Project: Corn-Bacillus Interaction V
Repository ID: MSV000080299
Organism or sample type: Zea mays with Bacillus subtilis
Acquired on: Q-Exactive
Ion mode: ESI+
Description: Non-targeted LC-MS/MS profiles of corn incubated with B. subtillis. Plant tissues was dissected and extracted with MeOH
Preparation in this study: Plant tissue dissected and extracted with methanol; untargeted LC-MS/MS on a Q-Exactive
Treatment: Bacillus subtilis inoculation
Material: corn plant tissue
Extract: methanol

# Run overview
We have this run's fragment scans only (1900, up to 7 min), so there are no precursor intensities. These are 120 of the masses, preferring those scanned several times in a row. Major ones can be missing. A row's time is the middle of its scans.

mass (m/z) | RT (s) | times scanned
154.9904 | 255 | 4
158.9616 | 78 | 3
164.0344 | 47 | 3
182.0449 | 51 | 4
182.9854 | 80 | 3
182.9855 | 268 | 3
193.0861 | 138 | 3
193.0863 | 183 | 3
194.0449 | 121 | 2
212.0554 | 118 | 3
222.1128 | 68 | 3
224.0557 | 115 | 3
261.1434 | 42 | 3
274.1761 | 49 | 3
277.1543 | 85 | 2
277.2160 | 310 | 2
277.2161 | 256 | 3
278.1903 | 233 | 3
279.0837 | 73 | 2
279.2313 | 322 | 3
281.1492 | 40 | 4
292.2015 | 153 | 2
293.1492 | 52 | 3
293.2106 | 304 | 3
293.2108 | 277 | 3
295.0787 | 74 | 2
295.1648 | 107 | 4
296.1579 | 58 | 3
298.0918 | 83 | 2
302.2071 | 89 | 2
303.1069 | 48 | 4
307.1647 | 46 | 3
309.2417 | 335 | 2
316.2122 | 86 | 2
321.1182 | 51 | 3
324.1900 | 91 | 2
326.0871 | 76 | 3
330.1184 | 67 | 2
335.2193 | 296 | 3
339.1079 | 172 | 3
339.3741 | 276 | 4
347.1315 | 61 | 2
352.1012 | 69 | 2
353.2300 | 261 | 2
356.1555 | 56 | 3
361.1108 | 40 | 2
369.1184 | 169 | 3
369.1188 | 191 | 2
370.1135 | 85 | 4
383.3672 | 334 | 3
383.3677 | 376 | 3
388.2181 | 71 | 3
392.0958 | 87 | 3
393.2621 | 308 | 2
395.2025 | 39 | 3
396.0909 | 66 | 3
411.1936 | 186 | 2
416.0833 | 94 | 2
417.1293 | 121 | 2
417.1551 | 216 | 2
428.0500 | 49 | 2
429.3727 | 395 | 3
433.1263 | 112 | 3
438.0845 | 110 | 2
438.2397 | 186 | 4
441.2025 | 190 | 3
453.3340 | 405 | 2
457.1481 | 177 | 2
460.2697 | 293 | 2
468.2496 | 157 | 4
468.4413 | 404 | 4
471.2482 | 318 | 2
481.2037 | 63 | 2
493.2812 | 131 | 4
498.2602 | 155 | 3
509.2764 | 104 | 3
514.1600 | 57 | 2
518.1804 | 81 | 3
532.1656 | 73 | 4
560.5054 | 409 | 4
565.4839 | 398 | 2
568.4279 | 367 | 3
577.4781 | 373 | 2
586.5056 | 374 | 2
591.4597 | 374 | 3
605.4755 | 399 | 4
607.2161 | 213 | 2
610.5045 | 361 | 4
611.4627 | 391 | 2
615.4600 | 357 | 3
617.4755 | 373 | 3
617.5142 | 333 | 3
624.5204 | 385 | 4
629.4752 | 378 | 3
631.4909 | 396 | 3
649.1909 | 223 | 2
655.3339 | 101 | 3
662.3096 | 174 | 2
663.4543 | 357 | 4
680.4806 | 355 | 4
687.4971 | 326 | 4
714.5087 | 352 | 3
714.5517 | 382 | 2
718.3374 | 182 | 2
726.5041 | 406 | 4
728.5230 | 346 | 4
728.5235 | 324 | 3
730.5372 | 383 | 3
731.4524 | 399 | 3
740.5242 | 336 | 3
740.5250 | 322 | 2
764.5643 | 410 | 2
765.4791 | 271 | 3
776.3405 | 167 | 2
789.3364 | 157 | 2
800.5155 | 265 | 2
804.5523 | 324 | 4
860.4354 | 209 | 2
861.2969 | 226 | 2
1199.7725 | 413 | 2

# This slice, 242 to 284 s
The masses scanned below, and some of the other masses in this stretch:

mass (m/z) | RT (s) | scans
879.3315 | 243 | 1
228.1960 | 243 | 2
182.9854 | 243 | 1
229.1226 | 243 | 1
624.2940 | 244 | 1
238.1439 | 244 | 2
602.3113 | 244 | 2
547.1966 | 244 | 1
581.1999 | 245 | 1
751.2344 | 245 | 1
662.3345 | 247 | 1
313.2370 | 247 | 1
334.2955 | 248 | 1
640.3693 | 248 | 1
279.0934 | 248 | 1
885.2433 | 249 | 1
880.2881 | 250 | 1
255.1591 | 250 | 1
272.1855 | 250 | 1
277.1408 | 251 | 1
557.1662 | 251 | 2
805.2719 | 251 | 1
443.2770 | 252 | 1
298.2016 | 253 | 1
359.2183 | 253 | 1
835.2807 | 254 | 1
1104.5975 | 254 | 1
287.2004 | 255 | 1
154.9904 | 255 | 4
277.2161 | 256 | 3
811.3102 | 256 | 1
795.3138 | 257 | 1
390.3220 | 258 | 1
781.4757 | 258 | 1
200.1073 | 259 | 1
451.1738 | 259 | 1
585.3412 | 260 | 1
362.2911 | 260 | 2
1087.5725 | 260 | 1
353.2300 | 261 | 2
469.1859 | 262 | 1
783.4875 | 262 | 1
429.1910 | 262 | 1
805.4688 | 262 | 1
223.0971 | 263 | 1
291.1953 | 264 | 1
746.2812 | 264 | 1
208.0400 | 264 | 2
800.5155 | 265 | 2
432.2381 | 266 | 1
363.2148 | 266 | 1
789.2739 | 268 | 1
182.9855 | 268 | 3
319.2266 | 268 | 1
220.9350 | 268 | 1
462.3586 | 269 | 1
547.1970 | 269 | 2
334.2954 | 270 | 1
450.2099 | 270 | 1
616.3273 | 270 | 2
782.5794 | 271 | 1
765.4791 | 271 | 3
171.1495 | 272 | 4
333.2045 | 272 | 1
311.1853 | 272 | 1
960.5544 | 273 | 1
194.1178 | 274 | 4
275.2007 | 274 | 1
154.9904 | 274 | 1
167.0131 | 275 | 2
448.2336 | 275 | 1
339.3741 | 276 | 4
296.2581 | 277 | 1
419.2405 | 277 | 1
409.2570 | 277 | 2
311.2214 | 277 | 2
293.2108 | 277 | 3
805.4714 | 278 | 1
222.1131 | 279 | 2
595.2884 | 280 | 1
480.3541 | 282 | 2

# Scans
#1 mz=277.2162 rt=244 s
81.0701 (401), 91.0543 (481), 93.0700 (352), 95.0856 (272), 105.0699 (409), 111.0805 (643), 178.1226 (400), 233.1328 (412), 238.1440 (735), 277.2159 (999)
The ion is C18H29O2+. (p = 1.00).
Fragment ions:
277.2159 = C18H29O2+ (precursor)
111.0805 = C7H11O+
105.0699 = C8H9+
95.0856 = C7H11+
93.0700 = C7H9+
91.0543 = C7H7+
81.0701 = C6H9+

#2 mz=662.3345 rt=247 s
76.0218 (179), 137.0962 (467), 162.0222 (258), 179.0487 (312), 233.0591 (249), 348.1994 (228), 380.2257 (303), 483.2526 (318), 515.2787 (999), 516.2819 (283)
Ion formula probably C30H52N3O11S+. (p = 0.77).
Fragment ions:
515.2787 = C25H43N2O7S+
380.2257 = C21H34NO3S+
348.1994 = C20H30NO2S+
162.0222 = C5H8NO3S+
137.0962 = C9H13O+
76.0218 = C2H6NS+

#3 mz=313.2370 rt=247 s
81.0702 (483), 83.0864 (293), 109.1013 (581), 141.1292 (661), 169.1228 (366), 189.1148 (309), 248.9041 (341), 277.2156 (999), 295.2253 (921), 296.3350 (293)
The ion is C18H33O4+. (p = 1.00).
Fragment ions:
295.2253 = C18H31O3+
277.2156 = C18H29O2+
169.1228 = C10H17O2+
109.1013 = C8H13+
83.0864 = C6H11+
81.0702 = C6H9+

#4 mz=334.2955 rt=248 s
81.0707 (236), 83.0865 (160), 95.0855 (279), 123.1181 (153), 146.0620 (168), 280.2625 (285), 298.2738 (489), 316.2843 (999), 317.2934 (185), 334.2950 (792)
Likely formula C18H39NO4 ([M+H]+, ion C18H40NO4+). (p = 0.78).
Fragment ions:
334.2950 = C18H40NO4+ (precursor)
316.2843 = C18H38NO3+
298.2738 = C18H36NO2+
280.2625 = C18H34NO+
95.0855 = C7H11+
83.0865 = C6H11+
81.0707 = C6H9+

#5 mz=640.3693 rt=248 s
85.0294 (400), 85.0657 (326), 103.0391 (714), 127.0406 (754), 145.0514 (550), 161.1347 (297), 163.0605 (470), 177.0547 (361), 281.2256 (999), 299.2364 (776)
The ion is C33H54NO11+. (p = 0.90).
Fragment ions:
299.2364 = C21H31O+
281.2256 = C21H29+
177.0547 = C10H9O3+
163.0605 = C6H11O5+
103.0391 = C4H7O3+
85.0657 = C5H9O+
85.0294 = C4H5O2+

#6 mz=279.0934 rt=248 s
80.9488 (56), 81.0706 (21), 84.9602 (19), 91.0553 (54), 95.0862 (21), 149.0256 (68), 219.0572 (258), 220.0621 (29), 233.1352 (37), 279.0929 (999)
Ion formula probably C18H16OP+. This scan alone may not settle the call.

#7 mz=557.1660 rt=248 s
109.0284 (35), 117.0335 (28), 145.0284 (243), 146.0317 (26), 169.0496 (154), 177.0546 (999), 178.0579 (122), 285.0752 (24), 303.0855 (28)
The ion is C28H29O12+. (p = 0.91). Likely class: Cinnamic acids and derivatives.
Fragment ions:
177.0546 = C10H9O3+
169.0496 = C8H9O4+
145.0284 = C9H5O2+

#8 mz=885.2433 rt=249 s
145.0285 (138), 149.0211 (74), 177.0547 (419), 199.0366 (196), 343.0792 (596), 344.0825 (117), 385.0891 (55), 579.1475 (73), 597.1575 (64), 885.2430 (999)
[M+Na]+ of C40H46O21; a weak lead is COc1cc(C=CC(=O)OCC2OC(COC(C)=O)(OC3OC(COC(C)=O)C(O)C(OC(C)=O)C3OC(C)=O)C(OC(=O)C=Cc3ccc(O)c(OC)c3)C2O)ccc1O or something close to it. (p = 0.53). Likely class: Carboxylic acids and derivatives.
Fragment ions:
885.2430 = C40H46NaO21+ (precursor)
385.0891 = C18H18NaO8+
343.0792 = C16H16NaO7+
199.0366 = C10H8NaO3+
177.0547 = C10H9O3+
149.0211 = C6H6NaO3+
145.0285 = C9H5O2+

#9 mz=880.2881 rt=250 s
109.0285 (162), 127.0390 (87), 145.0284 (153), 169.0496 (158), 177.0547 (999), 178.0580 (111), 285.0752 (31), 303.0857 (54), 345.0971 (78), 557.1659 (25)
Appears at about the same time as scan 8, and together they fit one molecule, C40H46O21, as [M+Na]+ there and [M+NH4]+ here. [M+NH4]+ of C40H46O21; a weak lead is COc1cc(C=CC(=O)OCC2OC(COC(C)=O)(OC3OC(COC(C)=O)C(O)C(OC(C)=O)C3OC(C)=O)C(OC(=O)C=Cc3ccc(O)c(OC)c3)C2O)ccc1O or something close to it. (p = 0.53). Likely class: Carboxylic acids and derivatives.
Fragment ions:
345.0971 = C18H17O7+
303.0857 = C16H15O6+
177.0547 = C10H9O3+
169.0496 = C8H9O4+
145.0284 = C9H5O2+
127.0390 = C6H7O3+
109.0285 = C6H5O2+

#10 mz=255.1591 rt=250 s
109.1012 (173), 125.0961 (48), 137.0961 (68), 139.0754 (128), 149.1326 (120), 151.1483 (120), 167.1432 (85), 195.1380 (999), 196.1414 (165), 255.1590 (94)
Likely formula C14H22O4 ([M+H]+, ion C14H23O4+). (p = 0.91).
Fragment ions:
255.1590 = C14H23O4+ (precursor)
195.1380 = C12H19O2+
167.1432 = C11H19O+
151.1483 = C11H19+
149.1326 = C11H17+
139.0754 = C8H11O2+
137.0961 = C9H13O+
125.0961 = C8H13O+
109.1012 = C8H13+

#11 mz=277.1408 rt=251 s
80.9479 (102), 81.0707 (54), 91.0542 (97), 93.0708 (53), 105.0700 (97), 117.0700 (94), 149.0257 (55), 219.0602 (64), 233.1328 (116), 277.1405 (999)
Appears at about the same time as scan 10, and together they fit one molecule, C14H22O4, as [M+H]+ there and [M+Na]+ here. From this scan alone: Low-mass fragments fit 105.0700 C8H9+, 93.0708 C7H9+, 91.0542 C7H7+, 81.0707 C6H9+.

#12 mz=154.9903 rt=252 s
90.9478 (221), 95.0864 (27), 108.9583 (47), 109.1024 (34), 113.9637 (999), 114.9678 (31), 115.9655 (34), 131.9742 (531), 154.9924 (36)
Likely inorganic or metal-containing ion. (p = 0.80)

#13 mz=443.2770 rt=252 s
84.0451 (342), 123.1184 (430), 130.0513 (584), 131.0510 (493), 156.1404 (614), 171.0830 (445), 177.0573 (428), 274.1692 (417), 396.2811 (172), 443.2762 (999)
Low-mass fragments fit 84.0451 C4H6NO+.

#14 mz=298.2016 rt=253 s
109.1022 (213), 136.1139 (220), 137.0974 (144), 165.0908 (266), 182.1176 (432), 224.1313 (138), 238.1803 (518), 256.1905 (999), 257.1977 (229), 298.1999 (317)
Ion formula probably C16H28NO4+. (p = 0.81).
Fragment ions:
298.1999 = C16H28NO4+ (precursor)
256.1905 = C14H26NO3+
238.1803 = C14H24NO2+
182.1176 = C10H16NO2+
165.0908 = C10H13O2+

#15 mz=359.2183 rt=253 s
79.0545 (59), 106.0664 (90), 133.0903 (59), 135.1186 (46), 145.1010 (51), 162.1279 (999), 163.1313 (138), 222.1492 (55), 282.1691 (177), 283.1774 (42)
Ion formula probably C20H32NaO4+. This ion alone may not settle the call. Some main peaks are unassigned, so the spectrum may be mixed.

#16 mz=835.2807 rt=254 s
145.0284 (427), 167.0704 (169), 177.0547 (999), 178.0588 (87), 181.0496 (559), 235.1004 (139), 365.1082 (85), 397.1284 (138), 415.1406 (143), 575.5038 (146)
Likely formula C43H46O17 ([M+H]+, ion C43H47O17+). (p = 0.80).
Fragment ions:
415.1406 = C22H23O8+
397.1284 = C22H21O7+
365.1082 = C14H21O11+
181.0496 = C9H9O4+
177.0547 = C10H9O3+
167.0704 = C9H11O3+
145.0284 = C9H5O2+

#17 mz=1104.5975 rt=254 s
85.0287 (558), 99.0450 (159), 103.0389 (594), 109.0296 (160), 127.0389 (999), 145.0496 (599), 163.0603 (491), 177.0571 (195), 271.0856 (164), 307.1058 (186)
Low-mass fragments fit 103.0389 C4H7O3+, 99.0450 C5H7O2+, 85.0287 C4H5O2+.

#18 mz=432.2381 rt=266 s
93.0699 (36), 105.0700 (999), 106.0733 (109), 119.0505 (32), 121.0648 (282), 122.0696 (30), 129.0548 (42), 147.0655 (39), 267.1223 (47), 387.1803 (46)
Likely formula C24H30O6 ([M+NH4]+, ion C24H34NO6+). (p = 0.98).
Fragment ions:
387.1803 = C22H27O6+
267.1223 = C14H19O5+
129.0548 = C6H9O3+
121.0648 = C8H9O+
105.0700 = C8H9+

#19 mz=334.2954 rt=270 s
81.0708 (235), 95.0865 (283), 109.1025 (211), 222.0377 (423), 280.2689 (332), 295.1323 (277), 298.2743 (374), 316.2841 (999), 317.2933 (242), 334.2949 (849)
Likely formula C18H39NO4 ([M+H]+, ion C18H40NO4+). (p = 0.72).
Fragment ions:
334.2949 = C18H40NO4+ (precursor)
316.2841 = C18H38NO3+
298.2743 = C18H36NO2+
95.0865 = C7H11+
81.0708 = C6H9+

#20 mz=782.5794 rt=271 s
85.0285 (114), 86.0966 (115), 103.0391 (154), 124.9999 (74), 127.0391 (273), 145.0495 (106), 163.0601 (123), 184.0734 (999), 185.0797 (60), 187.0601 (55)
Low-mass fragments fit 103.0391 C4H7O3+, 86.0966 C5H12N+, 85.0285 C4H5O2+.

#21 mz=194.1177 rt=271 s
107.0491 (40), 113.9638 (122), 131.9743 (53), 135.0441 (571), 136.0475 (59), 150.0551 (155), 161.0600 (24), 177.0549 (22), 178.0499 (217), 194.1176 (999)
Likely formula C11H15NO2 ([M+H]+, ion C11H16NO2+). (p = 0.73).
Fragment ions:
194.1176 = C11H16NO2+ (precursor)
150.0551 = C8H8NO2+
135.0441 = C8H7O2+
107.0491 = C7H7O+

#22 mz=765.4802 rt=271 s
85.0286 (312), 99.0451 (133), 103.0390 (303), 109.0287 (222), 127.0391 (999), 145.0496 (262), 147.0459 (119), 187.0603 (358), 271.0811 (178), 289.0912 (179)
Likely formula C42H68O12 ([M+H]+, ion C42H69O12+). (p = 0.90).
Fragment ions:
289.0912 = C12H17O8+
271.0811 = C12H15O7+
187.0603 = C8H11O5+
145.0496 = C6H9O4+
127.0391 = C6H7O3+
109.0287 = C6H5O2+
103.0390 = C4H7O3+
99.0451 = C5H7O2+
85.0286 = C4H5O2+

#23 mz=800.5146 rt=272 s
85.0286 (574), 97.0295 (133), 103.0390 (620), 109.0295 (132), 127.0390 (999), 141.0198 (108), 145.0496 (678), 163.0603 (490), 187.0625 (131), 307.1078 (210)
Likely formula C42H70O13 ([M+NH4]+, ion C42H74NO13+). (p = 0.95).
Fragment ions:
187.0625 = C11H9NO2+•
163.0603 = C6H11O5+
145.0496 = C6H9O4+
127.0390 = C6H7O3+
103.0390 = C4H7O3+
85.0286 = C4H5O2+

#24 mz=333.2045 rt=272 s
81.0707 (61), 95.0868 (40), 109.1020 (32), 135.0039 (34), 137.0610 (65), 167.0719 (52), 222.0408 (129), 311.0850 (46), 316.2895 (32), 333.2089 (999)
Low-mass fragments fit 109.1020 C8H13+, 81.0707 C6H9+.

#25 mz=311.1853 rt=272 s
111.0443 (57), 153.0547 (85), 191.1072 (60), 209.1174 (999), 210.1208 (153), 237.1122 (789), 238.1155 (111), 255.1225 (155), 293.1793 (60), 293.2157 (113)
Likely formula C17H26O5 ([M+H]+, ion C17H27O5+). (p = 0.87).
Fragment ions:
255.1225 = C13H19O5+
237.1122 = C13H17O4+
209.1174 = C12H17O3+
191.1072 = C12H15O2+
153.0547 = C8H9O3+
111.0443 = C6H7O2+

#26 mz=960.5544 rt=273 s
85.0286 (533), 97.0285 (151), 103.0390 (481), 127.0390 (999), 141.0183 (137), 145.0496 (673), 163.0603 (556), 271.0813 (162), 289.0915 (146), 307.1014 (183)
Ion formula probably C48H82NO18+. (p = 0.59).
Fragment ions:
307.1014 = C12H19O9+
289.0915 = C12H17O8+
271.0813 = C12H15O7+
163.0603 = C6H11O5+
145.0496 = C6H9O4+
141.0183 = C6H5O4+
127.0390 = C6H7O3+
103.0390 = C4H7O3+
97.0285 = C5H5O2+
85.0286 = C4H5O2+

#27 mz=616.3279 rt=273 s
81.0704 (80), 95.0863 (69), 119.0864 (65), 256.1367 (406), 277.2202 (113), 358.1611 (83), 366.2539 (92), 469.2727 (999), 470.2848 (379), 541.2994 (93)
Ion formula probably C28H51NNaO12+. This ion alone may not settle the call.

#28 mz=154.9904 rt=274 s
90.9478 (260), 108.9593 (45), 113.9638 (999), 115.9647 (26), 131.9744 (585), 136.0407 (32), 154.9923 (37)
Likely inorganic or metal-containing ion. (p = 0.80)

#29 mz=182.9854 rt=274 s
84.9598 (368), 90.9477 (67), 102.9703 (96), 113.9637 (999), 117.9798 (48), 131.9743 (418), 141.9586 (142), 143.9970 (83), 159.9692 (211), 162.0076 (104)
Likely inorganic or metal-containing ion. (p = 0.80)

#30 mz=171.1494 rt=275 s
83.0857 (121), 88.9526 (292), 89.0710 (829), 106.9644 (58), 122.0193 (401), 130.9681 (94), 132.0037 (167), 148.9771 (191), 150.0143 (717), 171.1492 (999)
Ion formula probably C9H19N2O+. This spectrum alone may not be enough to confirm it.

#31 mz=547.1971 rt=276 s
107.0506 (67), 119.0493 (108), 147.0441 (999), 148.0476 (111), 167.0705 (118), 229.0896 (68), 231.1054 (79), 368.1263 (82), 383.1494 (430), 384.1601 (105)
Likely formula C31H30O9 ([M+H]+, ion C31H31O9+). (p = 0.75).
Fragment ions:
383.1494 = C22H23O6+
167.0705 = C9H11O3+
147.0441 = C9H7O2+
119.0493 = C8H7O+

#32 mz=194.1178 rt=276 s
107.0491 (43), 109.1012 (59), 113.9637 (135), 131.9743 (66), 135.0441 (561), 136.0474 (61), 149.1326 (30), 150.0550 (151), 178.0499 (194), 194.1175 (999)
Likely formula C11H15NO2 ([M+H]+, ion C11H16NO2+). (p = 0.72).
Fragment ions:
194.1175 = C11H16NO2+ (precursor)
150.0550 = C8H8NO2+
135.0441 = C8H7O2+
109.1012 = C8H13+
107.0491 = C7H7O+

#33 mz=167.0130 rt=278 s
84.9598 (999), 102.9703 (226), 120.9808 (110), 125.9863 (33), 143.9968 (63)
Likely inorganic or metal-containing ion. (p = 0.80)

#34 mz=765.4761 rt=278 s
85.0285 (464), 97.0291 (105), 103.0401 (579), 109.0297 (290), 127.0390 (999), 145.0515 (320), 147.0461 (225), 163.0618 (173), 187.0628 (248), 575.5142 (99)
Low-mass fragments fit 97.0291 C5H5O2+, 85.0285 C4H5O2+.

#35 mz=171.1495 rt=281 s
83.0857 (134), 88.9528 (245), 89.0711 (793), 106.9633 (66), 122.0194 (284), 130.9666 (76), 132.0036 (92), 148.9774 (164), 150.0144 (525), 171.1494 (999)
Ion formula probably C9H19N2O+. This scan alone may not settle the call.

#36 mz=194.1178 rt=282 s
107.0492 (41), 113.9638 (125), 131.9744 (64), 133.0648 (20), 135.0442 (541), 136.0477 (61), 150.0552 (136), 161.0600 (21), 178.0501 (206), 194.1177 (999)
Likely formula C11H15NO2 ([M+H]+, ion C11H16NO2+). (p = 0.73).
Fragment ions:
194.1177 = C11H16NO2+ (precursor)
150.0552 = C8H8NO2+
135.0442 = C8H7O2+
107.0492 = C7H7O+

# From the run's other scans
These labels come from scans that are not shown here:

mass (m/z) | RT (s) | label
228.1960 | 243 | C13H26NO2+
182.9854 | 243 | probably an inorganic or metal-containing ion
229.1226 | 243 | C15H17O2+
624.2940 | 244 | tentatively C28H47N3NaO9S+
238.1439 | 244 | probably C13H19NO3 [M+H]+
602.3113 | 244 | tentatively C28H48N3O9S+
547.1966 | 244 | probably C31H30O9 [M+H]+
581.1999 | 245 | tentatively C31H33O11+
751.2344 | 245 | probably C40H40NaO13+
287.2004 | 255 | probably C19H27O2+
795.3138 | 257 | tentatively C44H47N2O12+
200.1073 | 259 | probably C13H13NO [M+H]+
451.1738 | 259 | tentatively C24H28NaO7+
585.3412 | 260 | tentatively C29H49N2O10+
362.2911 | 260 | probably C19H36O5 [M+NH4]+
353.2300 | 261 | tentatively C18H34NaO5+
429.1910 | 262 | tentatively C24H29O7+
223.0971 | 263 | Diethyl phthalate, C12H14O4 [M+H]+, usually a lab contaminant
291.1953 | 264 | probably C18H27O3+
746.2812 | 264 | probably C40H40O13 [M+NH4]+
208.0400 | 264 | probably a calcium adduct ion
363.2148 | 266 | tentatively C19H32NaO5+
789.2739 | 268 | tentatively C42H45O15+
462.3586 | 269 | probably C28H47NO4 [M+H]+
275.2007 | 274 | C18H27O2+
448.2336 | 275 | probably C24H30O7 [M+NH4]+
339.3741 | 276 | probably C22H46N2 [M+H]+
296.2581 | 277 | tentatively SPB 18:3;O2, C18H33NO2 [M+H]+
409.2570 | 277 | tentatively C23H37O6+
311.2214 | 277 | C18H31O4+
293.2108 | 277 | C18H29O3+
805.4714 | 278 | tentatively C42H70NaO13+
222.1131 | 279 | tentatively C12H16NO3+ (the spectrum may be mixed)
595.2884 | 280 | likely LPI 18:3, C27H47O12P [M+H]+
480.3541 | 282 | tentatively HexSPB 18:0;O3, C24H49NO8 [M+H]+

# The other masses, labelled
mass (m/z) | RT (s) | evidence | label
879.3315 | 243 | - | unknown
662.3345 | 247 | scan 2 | tentatively C30H52N3O11S+
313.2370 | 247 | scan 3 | C18H33O4+
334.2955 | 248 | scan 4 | probably C18H39NO4 [M+H]+
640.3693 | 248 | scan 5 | C33H54NO11+
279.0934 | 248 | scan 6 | tentatively C18H16OP+
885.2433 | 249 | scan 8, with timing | probably [M+Na]+ of the molecule that gives 880.2881 (C40H46O21)
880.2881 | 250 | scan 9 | tentatively COc1cc(C=CC(=O)OCC2OC(COC(C)=O)(OC3OC(COC(C)=O)C(O)C(OC(C)=O)C3OC(C)=O)C(OC(=O)C=Cc3ccc(O)c(OC)c3)C2O)ccc1O or an isomer, C40H46O21 [M+NH4]+
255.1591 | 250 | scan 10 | probably C14H22O4 [M+H]+
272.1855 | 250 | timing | probably [M+NH4]+ of the molecule that gives 255.1591 (C14H22O4)
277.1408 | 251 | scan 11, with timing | probably [M+Na]+ of the molecule that gives 255.1591 (C14H22O4)
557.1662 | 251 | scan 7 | C28H29O12+
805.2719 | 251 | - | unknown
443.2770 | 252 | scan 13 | unknown
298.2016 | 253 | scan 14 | tentatively C16H28NO4+
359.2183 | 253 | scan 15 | tentatively C20H32NaO4+ (the spectrum may be mixed)
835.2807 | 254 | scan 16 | probably C43H46O17 [M+H]+
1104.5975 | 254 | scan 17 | unknown
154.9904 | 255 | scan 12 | probably an inorganic or metal-containing ion
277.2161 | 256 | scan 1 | C18H29O2+
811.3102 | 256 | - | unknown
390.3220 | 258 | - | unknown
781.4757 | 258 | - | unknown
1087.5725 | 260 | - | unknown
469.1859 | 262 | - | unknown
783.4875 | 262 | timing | probably [M+H]+ of the molecule that gives 800.5155 (C42H70O13)
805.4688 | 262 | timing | probably [M+Na]+ of the molecule that gives 800.5155 (C42H70O13)
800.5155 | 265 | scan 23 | probably C42H70O13 [M+NH4]+
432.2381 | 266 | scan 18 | probably C24H30O6 [M+NH4]+
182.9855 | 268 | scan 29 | probably an inorganic or metal-containing ion
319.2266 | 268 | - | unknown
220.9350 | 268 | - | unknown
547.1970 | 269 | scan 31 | probably C31H30O9 [M+H]+
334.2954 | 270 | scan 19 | probably C18H39NO4 [M+H]+
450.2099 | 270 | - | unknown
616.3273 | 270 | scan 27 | tentatively C28H51NNaO12+
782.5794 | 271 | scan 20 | unknown
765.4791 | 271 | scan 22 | probably C42H68O12 [M+H]+
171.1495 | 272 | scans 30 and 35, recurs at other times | tentatively C9H19N2O+ (perhaps background, or a peak's tail)
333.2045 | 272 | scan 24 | unknown
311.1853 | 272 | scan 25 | probably C17H26O5 [M+H]+
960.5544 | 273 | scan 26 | tentatively C48H82NO18+
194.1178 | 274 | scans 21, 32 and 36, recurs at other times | probably C11H15NO2 [M+H]+ (perhaps background, or a peak's tail)
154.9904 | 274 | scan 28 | probably an inorganic or metal-containing ion
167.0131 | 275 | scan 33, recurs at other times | probably an inorganic or metal-containing ion (perhaps background, or a peak's tail)
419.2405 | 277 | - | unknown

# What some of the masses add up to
- At 250 s, 2 masses probably come from one molecule, tentatively COc1cc(C=CC(=O)OCC2OC(COC(C)=O)(OC3OC(COC(C)=O)C(O)C(OC(C)=O)C3OC(C)=O)C(OC(=O)C=Cc3ccc(O)c(OC)c3)C2O)ccc1O or an isomer (C40H46O21): 880.2881 [M+NH4]+ and 885.2433 [M+Na]+.
- At 250 s, 3 masses probably come from one molecule, C14H22O4: 255.1591 [M+H]+, 277.1408 [M+Na]+ and 272.1855 [M+NH4]+.
- At 265 s, 3 masses probably come from one molecule, C42H70O13: 800.5155 [M+NH4]+, 783.4875 [M+H]+ and 805.4688 [M+Na]+.